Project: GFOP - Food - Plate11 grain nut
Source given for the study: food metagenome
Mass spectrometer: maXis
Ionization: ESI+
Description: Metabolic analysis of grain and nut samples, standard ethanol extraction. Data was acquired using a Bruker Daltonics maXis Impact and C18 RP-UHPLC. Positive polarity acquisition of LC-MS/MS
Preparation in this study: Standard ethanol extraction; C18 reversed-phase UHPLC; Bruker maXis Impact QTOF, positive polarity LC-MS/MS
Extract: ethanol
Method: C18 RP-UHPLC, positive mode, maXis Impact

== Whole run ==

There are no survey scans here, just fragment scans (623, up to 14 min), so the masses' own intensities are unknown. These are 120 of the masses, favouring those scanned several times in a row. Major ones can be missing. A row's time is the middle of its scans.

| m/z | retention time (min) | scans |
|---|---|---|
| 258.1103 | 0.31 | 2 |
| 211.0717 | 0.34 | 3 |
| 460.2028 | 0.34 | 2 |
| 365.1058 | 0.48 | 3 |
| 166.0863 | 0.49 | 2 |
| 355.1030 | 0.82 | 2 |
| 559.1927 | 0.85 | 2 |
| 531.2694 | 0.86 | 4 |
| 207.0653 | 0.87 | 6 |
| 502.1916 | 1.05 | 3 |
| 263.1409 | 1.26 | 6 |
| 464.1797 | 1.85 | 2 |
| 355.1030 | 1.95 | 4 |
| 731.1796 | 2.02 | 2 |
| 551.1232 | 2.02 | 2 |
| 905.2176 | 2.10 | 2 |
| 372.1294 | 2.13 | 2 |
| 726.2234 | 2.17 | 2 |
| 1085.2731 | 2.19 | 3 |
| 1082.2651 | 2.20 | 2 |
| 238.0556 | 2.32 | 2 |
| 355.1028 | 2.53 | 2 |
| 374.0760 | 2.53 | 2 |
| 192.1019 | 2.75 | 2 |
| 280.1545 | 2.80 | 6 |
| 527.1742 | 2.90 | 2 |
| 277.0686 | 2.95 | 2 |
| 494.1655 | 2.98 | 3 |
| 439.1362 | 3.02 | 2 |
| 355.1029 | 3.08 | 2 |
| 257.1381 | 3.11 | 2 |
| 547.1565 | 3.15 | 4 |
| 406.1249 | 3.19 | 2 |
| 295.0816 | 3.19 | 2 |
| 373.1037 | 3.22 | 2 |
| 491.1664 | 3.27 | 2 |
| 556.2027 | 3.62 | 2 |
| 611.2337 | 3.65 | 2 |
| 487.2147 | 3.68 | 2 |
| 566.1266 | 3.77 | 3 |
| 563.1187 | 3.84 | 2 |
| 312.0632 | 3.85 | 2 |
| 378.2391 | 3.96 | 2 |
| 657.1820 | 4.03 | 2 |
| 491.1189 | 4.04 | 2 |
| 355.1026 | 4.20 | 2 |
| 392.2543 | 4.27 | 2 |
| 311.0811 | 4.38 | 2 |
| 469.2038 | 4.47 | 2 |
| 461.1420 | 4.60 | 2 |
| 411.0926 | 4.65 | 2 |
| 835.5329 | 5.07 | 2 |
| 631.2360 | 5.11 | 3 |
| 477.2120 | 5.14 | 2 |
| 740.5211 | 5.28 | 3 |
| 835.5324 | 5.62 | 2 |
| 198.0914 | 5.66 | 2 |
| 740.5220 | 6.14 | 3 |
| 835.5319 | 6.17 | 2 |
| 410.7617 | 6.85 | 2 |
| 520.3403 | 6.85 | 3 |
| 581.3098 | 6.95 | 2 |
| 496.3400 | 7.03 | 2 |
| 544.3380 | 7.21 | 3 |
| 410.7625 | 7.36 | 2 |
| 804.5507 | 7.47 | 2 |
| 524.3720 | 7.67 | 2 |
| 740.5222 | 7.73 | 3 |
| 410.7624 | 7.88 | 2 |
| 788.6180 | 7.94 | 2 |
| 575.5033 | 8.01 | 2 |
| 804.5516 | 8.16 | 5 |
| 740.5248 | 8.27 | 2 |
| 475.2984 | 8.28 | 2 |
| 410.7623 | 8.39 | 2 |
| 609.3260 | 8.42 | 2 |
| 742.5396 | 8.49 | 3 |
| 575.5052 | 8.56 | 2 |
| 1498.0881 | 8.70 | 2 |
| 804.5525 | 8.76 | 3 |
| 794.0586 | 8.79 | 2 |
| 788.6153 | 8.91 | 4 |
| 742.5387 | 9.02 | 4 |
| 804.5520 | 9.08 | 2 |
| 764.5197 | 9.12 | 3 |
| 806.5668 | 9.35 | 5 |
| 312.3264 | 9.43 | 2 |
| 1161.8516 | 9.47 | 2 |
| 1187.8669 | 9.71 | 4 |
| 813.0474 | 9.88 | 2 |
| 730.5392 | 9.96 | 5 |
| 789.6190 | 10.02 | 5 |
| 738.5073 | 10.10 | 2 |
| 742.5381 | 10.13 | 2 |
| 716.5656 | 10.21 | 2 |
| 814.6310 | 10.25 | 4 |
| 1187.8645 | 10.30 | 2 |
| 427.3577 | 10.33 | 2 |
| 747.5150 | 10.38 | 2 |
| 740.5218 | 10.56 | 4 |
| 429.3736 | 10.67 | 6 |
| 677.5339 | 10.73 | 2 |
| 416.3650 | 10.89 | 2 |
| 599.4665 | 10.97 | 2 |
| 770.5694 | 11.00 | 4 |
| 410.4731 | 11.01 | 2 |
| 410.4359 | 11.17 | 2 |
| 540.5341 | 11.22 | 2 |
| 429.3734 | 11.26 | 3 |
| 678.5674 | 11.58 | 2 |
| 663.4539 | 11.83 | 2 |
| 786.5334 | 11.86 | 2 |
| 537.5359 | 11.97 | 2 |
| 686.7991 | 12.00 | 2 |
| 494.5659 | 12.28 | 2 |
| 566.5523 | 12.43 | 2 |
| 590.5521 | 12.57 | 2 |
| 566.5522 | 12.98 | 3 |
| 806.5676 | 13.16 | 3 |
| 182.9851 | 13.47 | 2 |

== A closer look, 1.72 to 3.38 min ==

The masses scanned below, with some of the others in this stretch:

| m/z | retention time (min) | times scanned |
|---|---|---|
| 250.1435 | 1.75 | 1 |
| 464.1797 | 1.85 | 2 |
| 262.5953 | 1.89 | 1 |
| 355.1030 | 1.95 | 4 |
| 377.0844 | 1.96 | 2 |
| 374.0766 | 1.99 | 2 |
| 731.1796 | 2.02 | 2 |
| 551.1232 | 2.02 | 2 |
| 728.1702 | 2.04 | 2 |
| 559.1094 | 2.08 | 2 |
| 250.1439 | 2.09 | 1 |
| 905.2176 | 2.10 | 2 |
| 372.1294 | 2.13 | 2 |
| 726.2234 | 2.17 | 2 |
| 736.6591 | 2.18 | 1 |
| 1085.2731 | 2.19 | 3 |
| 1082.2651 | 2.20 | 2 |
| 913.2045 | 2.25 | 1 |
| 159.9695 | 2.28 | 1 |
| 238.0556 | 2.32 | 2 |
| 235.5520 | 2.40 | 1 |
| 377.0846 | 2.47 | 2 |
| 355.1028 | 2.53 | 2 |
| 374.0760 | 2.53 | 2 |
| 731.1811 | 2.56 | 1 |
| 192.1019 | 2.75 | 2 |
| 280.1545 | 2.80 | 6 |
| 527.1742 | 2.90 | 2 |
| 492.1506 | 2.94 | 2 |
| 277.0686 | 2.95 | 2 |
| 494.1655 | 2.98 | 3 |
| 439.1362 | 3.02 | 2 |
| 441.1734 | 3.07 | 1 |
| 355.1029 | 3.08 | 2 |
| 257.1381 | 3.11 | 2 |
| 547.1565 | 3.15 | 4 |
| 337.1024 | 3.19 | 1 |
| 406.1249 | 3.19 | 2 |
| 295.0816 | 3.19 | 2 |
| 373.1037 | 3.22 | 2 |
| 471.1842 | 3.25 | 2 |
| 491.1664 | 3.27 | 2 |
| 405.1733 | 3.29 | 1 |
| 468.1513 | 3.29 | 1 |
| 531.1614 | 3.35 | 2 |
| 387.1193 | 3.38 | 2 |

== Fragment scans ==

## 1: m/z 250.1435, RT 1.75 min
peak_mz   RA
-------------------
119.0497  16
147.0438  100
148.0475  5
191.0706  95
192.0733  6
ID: Tentatively 4-Coumaroylcholine, C[N+](C)(C)CCOC(=O)C=Cc1ccc(O)cc1 (C14H20NO3, [M]+). (p = 0.61). Class: Cinnamic acids and derivatives.
Chance of each structure for C14H20NO3 [M]+:
- 4-Coumaroylcholine, C[N+](C)(C)CCOC(=O)C=Cc1ccc(O)cc1: 61%
- none of these: 39%
Peak assignments:
- 191.0706 C11H11O3+ (C3H9N lost)
- 147.0438 C9H7O2+ (C5H13NO lost)
- 119.0497 C8H7O+ (C6H13NO2 lost)

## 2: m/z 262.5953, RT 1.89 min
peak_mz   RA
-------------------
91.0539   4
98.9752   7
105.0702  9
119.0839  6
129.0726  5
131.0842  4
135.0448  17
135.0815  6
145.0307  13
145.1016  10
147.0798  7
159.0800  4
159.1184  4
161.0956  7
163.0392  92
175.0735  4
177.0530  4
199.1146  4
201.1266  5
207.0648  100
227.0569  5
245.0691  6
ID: No confident formula. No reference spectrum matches.

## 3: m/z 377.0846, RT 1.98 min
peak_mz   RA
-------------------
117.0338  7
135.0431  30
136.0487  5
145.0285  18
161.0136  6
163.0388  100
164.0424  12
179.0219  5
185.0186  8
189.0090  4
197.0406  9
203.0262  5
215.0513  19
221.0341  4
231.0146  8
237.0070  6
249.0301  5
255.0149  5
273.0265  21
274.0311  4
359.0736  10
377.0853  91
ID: Chlorogenic Acid, O=C(C=Cc1ccc(O)c(O)c1)OC1CC(O)(C(=O)O)CC(O)C1O or a close isomer (C16H18O9, [M+Na]+). (p = 0.98).
Chance of each structure for C16H18O9 [M+Na]+:
- Chlorogenic Acid, O=C(C=Cc1ccc(O)c(O)c1)OC1CC(O)(C(=O)O)CC(O)C1O: 27%
- Cryptochlorogenic acid, O=C(C=Cc1ccc(O)c(O)c1)OC1C(O)CC(O)(C(=O)O)CC1O: 13%
- 1-Caffeoylquinic acid, O=C(C=Cc1ccc(O)c(O)c1)OC1(C(=O)O)CC(O)C(O)C(O)C1: 5%
- none of these: 55%
Peak assignments:
- 377.0853 C16H18NaO9+ (precursor)
- 359.0736 C16H16NaO8+ (H2O lost)
- 231.0146 C8H7O8+ (C8H11NaO lost)
- 163.0388 C9H7O3+
- 145.0285 C9H5O2+
- 117.0338 C8H5O+

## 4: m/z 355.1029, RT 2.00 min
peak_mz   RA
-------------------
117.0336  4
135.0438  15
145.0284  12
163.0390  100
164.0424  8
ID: Appears at about the same time as scan 3, and the two masses fit one molecule, C16H18O9, as [M+Na]+ there and [M+H]+ here. C16H18O9, seen as [M+H]+. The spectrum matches Chlorogenic Acid, O=C(C=Cc1ccc(O)c(O)c1)OC1CC(O)(C(=O)O)CC(O)C1O (MSI level 2). Alternative with the same formula: Cryptochlorogenic acid (O=C(C=Cc1ccc(O)c(O)c1)OC1C(O)CC(O)(C(=O)O)CC1O). Compound class: Organooxygen compounds.
Peak assignments:
- 163.0390 C9H7O3+ (C7H12O6 lost)
- 145.0284 C9H5O2+
- 135.0438 C8H7O2+
- 117.0336 C8H5O+

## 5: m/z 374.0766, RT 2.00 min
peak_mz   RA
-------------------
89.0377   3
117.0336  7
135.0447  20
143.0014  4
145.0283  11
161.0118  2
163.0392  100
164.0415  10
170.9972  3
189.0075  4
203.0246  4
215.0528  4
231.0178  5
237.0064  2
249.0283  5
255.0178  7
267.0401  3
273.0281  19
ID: No confident formula. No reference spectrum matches.

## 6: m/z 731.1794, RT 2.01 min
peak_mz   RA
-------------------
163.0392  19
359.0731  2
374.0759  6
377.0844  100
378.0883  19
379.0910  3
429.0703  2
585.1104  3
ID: Comes out with scan 3, and the two masses fit one molecule, C16H18O9, as [M+Na]+ there and [2M+Na]+ here. So this ion is probably C32H36NaO18+.
Peak assignments:
- 377.0844 C16H18NaO9+
- 163.0392 C9H7O3+

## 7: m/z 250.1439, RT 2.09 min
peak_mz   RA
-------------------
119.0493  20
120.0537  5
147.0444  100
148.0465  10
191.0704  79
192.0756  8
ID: Tentatively 4-Coumaroylcholine, C[N+](C)(C)CCOC(=O)C=Cc1ccc(O)cc1 (C14H20NO3, [M]+). (p = 0.61). Class: Cinnamic acids and derivatives.
Chance of each structure for C14H20NO3 [M]+:
- 4-Coumaroylcholine, C[N+](C)(C)CCOC(=O)C=Cc1ccc(O)cc1: 61%
- none of these: 39%
Peak assignments:
- 191.0704 C11H11O3+ (C3H9N lost)
- 147.0444 C9H7O2+ (C5H13NO lost)
- 119.0493 C8H7O+ (C6H13NO2 lost)

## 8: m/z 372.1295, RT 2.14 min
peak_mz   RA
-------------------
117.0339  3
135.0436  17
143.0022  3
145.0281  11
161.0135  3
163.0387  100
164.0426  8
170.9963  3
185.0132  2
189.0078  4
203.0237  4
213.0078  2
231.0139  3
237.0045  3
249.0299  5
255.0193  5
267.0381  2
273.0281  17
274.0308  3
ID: Likely formula C16H18O9 ([M+NH4]+, ion C16H22NO9+). (p = 0.96). Class: Cinnamic acids and derivatives.
Chance of each structure for C16H18O9 [M+NH4]+:
- Chlorogenic Acid, O=C(C=Cc1ccc(O)c(O)c1)OC1CC(O)(C(=O)O)CC(O)C1O: 10%
- none of these: 90%
Peak assignments:
- 163.0387 C9H7O3+
- 145.0281 C9H5O2+
- 135.0436 C8H7O2+

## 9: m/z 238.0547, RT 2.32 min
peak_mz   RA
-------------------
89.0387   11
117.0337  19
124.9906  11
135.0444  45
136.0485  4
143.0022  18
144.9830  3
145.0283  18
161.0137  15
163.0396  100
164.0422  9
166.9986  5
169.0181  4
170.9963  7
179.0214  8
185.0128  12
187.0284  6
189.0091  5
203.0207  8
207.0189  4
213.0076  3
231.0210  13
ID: Reads as calcium adduct ion (CaC7H18O4S+). (p = 0.61)

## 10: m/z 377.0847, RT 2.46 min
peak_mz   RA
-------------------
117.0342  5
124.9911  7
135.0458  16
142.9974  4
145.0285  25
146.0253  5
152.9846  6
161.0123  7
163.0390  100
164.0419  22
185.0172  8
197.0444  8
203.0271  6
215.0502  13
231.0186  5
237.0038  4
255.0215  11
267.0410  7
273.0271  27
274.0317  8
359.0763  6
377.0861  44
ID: Chlorogenic Acid, O=C(C=Cc1ccc(O)c(O)c1)OC1CC(O)(C(=O)O)CC(O)C1O or a close isomer (C16H18O9, [M+Na]+). (p = 0.98).
Chance of each structure for C16H18O9 [M+Na]+:
- Chlorogenic Acid, O=C(C=Cc1ccc(O)c(O)c1)OC1CC(O)(C(=O)O)CC(O)C1O: 27%
- Cryptochlorogenic acid, O=C(C=Cc1ccc(O)c(O)c1)OC1C(O)CC(O)(C(=O)O)CC1O: 13%
- 1-Caffeoylquinic acid, O=C(C=Cc1ccc(O)c(O)c1)OC1(C(=O)O)CC(O)C(O)C(O)C1: 5%
- none of these: 55%
Peak assignments:
- 377.0861 C16H18NaO9+ (precursor)
- 197.0444 C9H9O5+ (C7H9NaO4 lost)
- 163.0390 C9H7O3+
- 145.0285 C9H5O2+
- 142.9974 C5H3O5+
- 117.0342 C8H5O+

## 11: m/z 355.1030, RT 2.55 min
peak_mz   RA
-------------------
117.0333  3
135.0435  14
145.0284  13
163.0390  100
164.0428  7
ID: Comes out with scan 10, and together they fit one molecule, C16H18O9, as [M+Na]+ there and [M+H]+ here. [M+H]+ of Chlorogenic Acid (C16H18O9); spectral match. OC1(C(=O)O)CC(O)C(O)C(OC(=O)C=Cc2ccc(O)c(O)c2)C1 The isomer Cryptochlorogenic acid (O=C(C=Cc1ccc(O)c(O)c1)OC1C(O)CC(O)(C(=O)O)CC1O) fits about as well. Belongs to Organic oxygen compounds > Organooxygen compounds.
Peak assignments:
- 163.0390 C9H7O3+ (C7H12O6 lost)
- 145.0284 C9H5O2+
- 135.0435 C8H7O2+
- 117.0333 C8H5O+

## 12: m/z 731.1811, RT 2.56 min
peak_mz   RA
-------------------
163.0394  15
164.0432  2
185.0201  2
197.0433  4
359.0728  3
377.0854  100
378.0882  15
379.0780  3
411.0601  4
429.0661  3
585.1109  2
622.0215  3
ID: Ion formula C32H36NaO18+; adduct and structure open. (p = 1.00). Class: Organooxygen compounds.
Peak assignments:
- 377.0854 C16H18NaO9+
- 163.0394 C9H7O3+

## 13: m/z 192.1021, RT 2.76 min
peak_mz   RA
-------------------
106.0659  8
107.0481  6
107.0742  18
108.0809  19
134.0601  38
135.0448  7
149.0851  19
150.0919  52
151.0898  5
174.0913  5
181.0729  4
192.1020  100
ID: Ion formula C11H14NO2+; adduct and structure open. (p = 1.00). Class: Pyridines and derivatives.
Peak assignments:
- 192.1020 C11H14NO2+ (precursor)
- 174.0913 C11H12NO+ (H2O lost)
- 150.0919 C9H12NO+ (C2H2O lost)
- 135.0448 C8H7O2+ (C3H7N lost)
- 134.0601 C8H8NO+ (C3H6O lost)
- 108.0809 C7H10N+ (C4H4O2 lost)
- 106.0659 C7H8N+ (C4H6O2 lost)

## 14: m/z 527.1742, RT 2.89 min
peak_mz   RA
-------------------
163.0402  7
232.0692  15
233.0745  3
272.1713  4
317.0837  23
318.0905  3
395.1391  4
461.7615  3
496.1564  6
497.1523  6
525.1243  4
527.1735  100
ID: Ion formula C22H32NaO13+; adduct and structure open. This scan alone may not settle the call.

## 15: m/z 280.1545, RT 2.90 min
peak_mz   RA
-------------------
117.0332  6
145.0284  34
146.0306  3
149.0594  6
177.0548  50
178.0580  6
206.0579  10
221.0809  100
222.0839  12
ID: Ion formula C15H22NO4+; adduct and structure open. (p = 1.00). Class: Cinnamic acids and derivatives.
Peak assignments:
- 221.0809 C12H13O4+ (C3H9N lost)
- 177.0548 C10H9O3+ (C5H13NO lost)
- 149.0594 C9H9O2+ (C6H13NO2 lost)
- 145.0284 C9H5O2+
- 117.0332 C8H5O+ (C7H17NO3 lost)

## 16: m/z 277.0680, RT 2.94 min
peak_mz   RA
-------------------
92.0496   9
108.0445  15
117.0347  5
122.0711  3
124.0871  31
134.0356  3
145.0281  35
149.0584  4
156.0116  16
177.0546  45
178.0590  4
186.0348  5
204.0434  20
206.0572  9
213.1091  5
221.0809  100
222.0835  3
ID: By mass alone: 124.0871 C6H10N3+, 108.0445 C6H6NO+, 92.0496 C6H6N+. No confident formula. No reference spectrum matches.

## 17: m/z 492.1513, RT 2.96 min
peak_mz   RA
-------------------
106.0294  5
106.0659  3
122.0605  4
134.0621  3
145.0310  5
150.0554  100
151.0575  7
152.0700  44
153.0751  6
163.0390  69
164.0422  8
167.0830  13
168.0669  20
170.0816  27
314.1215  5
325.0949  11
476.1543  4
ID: Tentative composition C23H26NO11+. (p = 0.70).
Peak assignments:
- 325.0949 C18H15NO5+•
- 170.0816 C8H12NO3+
- 163.0390 C9H7O3+
- 152.0700 C8H10NO2+
- 150.0554 C8H8NO2+
- 106.0294 C6H4NO+

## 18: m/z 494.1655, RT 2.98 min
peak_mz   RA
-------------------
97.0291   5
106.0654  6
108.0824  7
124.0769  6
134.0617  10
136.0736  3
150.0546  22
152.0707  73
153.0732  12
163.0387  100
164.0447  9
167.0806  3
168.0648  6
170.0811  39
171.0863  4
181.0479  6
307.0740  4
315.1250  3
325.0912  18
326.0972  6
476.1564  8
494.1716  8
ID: By mass alone: 170.0811 C8H12NO3+, 152.0707 C8H10NO2+, 106.0654 C7H8N+. No confident formula. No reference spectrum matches.

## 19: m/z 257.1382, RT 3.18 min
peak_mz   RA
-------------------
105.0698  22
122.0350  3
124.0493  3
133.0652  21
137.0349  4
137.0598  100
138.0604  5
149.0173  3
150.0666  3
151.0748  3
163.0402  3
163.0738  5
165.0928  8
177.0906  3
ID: Tentatively 2-[4-(3-Hydroxypropyl)-2-methoxyphenoxy]-1,3-propanediol, COc1cc(CCCO)ccc1OC(CO)CO (C13H20O5, [M+H]+). (p = 0.62).
Chance of each structure for C13H20O5 [M+H]+:
- 2-[4-(3-Hydroxypropyl)-2-methoxyphenoxy]-1,3-propanediol, COc1cc(CCCO)ccc1OC(CO)CO: 62%
- none of these: 38%
Peak assignments:
- 137.0598 C8H9O2+ (C5H12O3 lost)
- 133.0652 C9H9O+
- 105.0698 C8H9+ (C5H12O5 lost)

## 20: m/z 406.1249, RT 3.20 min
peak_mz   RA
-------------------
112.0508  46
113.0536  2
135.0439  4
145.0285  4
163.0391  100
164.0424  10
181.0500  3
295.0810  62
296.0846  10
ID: Tentative composition C18H20N3O8+. (p = 0.63). Class: Pyrimidine nucleosides.
Peak assignments:
- 295.0810 C14H15O7+ (C4H5N3O lost)
- 163.0391 C9H7O3+
- 145.0285 C9H5O2+
- 135.0439 C8H7O2+
- 112.0508 C4H6N3O+

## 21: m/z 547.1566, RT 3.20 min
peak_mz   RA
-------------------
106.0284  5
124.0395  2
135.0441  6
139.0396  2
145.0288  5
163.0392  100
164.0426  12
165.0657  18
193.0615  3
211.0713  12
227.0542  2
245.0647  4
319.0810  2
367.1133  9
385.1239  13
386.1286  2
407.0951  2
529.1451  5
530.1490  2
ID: Tentative formulas, best first: C25H27N2O12+ 0.63. Top candidate: [M+H]+ of C25H26N2O12. Assuming C25H27N2O12+: assigned product ions: 529.1451 C25H25N2O11+, 385.1239 C16H21N2O9+, 367.1133 C16H19N2O8+, 211.0713 C9H11N2O4+, 165.0657 C8H9N2O2+, 163.0392 C9H7O3+, 145.0288 C9H5O2+, 135.0441 C8H7O2+, 106.0284 C6H4NO+. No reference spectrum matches.

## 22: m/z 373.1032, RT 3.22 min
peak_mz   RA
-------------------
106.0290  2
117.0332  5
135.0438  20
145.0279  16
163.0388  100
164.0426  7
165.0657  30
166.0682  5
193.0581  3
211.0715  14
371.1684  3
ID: Likely formula C18H16N2O7 ([M+H]+, ion C18H17N2O7+). (p = 0.79).
Chance of each structure for C18H16N2O7 [M+H]+:
- O=C(C=Cc1ccc(O)c(O)c1)OCC(NC(=O)c1cccnc1)C(=O)O (in silico): 15%
- O=C(C=Cc1ccc(O)c(O)c1)NC(Cc1ccc([N+](=O)[O-])cc1)C(=O)O: 8%
- none of these: 77%
Peak assignments:
- 211.0715 C9H11N2O4+ (C9H6O3 lost)
- 165.0657 C8H9N2O2+
- 163.0388 C9H7O3+
- 145.0279 C9H5O2+
- 135.0438 C8H7O2+
- 117.0332 C8H5O+

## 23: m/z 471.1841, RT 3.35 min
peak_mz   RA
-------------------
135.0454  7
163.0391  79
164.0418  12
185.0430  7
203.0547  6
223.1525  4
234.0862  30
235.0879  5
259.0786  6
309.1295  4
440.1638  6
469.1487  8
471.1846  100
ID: Tentative composition C20H32NaO11+. The call may need more than this one scan. (p = 0.61).
Peak assignments:
- 471.1846 C20H32NaO11+ (precursor)
- 259.0786 C9H16NaO7+
- 234.0862 C11H15NaO4+•
- 203.0547 C8H11O6+
- 185.0430 C6H10NaO5+
- 163.0391 C9H7O3+

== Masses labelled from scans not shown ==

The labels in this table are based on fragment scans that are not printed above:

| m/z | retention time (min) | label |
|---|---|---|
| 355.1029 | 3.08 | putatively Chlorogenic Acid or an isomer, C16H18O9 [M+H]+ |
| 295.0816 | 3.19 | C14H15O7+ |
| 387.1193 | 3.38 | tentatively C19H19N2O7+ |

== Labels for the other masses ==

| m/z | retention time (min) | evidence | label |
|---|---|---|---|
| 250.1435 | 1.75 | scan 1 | tentatively 4-Coumaroylcholine, C14H20NO3 [M]+ |
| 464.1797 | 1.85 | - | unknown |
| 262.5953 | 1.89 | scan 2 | unknown |
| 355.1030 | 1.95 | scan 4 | putatively Chlorogenic Acid or an isomer, C16H18O9 [M+H]+ |
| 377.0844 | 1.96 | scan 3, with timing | probably [M+Na]+ of the molecule that gives 355.1030 (putatively Chlorogenic Acid or an isomer) |
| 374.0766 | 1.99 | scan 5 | unknown |
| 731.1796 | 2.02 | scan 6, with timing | probably [2M+Na]+ of the molecule that gives 355.1030 (putatively Chlorogenic Acid or an isomer) |
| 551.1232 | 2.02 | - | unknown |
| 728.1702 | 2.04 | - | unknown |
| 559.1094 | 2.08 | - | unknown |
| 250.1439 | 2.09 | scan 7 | tentatively 4-Coumaroylcholine, C14H20NO3 [M]+ |
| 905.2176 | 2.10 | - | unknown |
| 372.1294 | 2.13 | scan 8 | probably C16H18O9 [M+NH4]+ |
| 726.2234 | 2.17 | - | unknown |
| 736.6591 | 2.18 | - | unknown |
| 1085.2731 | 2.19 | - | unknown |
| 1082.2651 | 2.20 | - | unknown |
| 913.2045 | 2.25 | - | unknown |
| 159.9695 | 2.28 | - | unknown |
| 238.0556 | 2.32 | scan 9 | probably a calcium adduct ion |
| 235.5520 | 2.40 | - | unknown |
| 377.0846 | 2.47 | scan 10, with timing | probably [M+Na]+ of the molecule that gives 355.1028 (putatively Chlorogenic Acid or an isomer) |
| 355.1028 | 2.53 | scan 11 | putatively Chlorogenic Acid or an isomer, C16H18O9 [M+H]+ |
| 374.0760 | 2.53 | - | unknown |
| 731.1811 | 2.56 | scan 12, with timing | probably [2M+Na]+ of the molecule that gives 355.1028 (putatively Chlorogenic Acid or an isomer) |
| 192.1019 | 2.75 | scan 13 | C11H14NO2+ |
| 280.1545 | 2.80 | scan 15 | C15H22NO4+ |
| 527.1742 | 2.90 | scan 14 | probably C22H32NaO13+ |
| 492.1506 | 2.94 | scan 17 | tentatively C23H26NO11+ |
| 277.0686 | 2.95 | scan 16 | unknown |
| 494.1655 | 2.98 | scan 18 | unknown |
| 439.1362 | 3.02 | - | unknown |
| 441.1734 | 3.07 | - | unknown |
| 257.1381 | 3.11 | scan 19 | tentatively 2-[4-(3-Hydroxypropyl)-2-methoxyphenoxy]-1,3-propanediol, C13H20O5 [M+H]+ |
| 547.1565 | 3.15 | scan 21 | unknown |
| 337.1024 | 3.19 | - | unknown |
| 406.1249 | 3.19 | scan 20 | tentatively C18H20N3O8+ |
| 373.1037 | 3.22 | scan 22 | probably C18H16N2O7 [M+H]+ |
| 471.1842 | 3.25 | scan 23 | tentatively C20H32NaO11+ |
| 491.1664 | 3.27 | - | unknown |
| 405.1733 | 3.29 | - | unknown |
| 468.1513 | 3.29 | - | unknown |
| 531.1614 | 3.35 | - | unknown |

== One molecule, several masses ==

- At 1.95 min, 3 masses probably come from one molecule, putatively Chlorogenic Acid or an isomer (C16H18O9): 355.1030 [M+H]+, 377.0844 [M+Na]+ and 731.1796 [2M+Na]+.
- At 2.53 min, 3 masses probably come from one molecule, putatively Chlorogenic Acid or an isomer (C16H18O9): 355.1028 [M+H]+, 377.0846 [M+Na]+ and 731.1811 [2M+Na]+.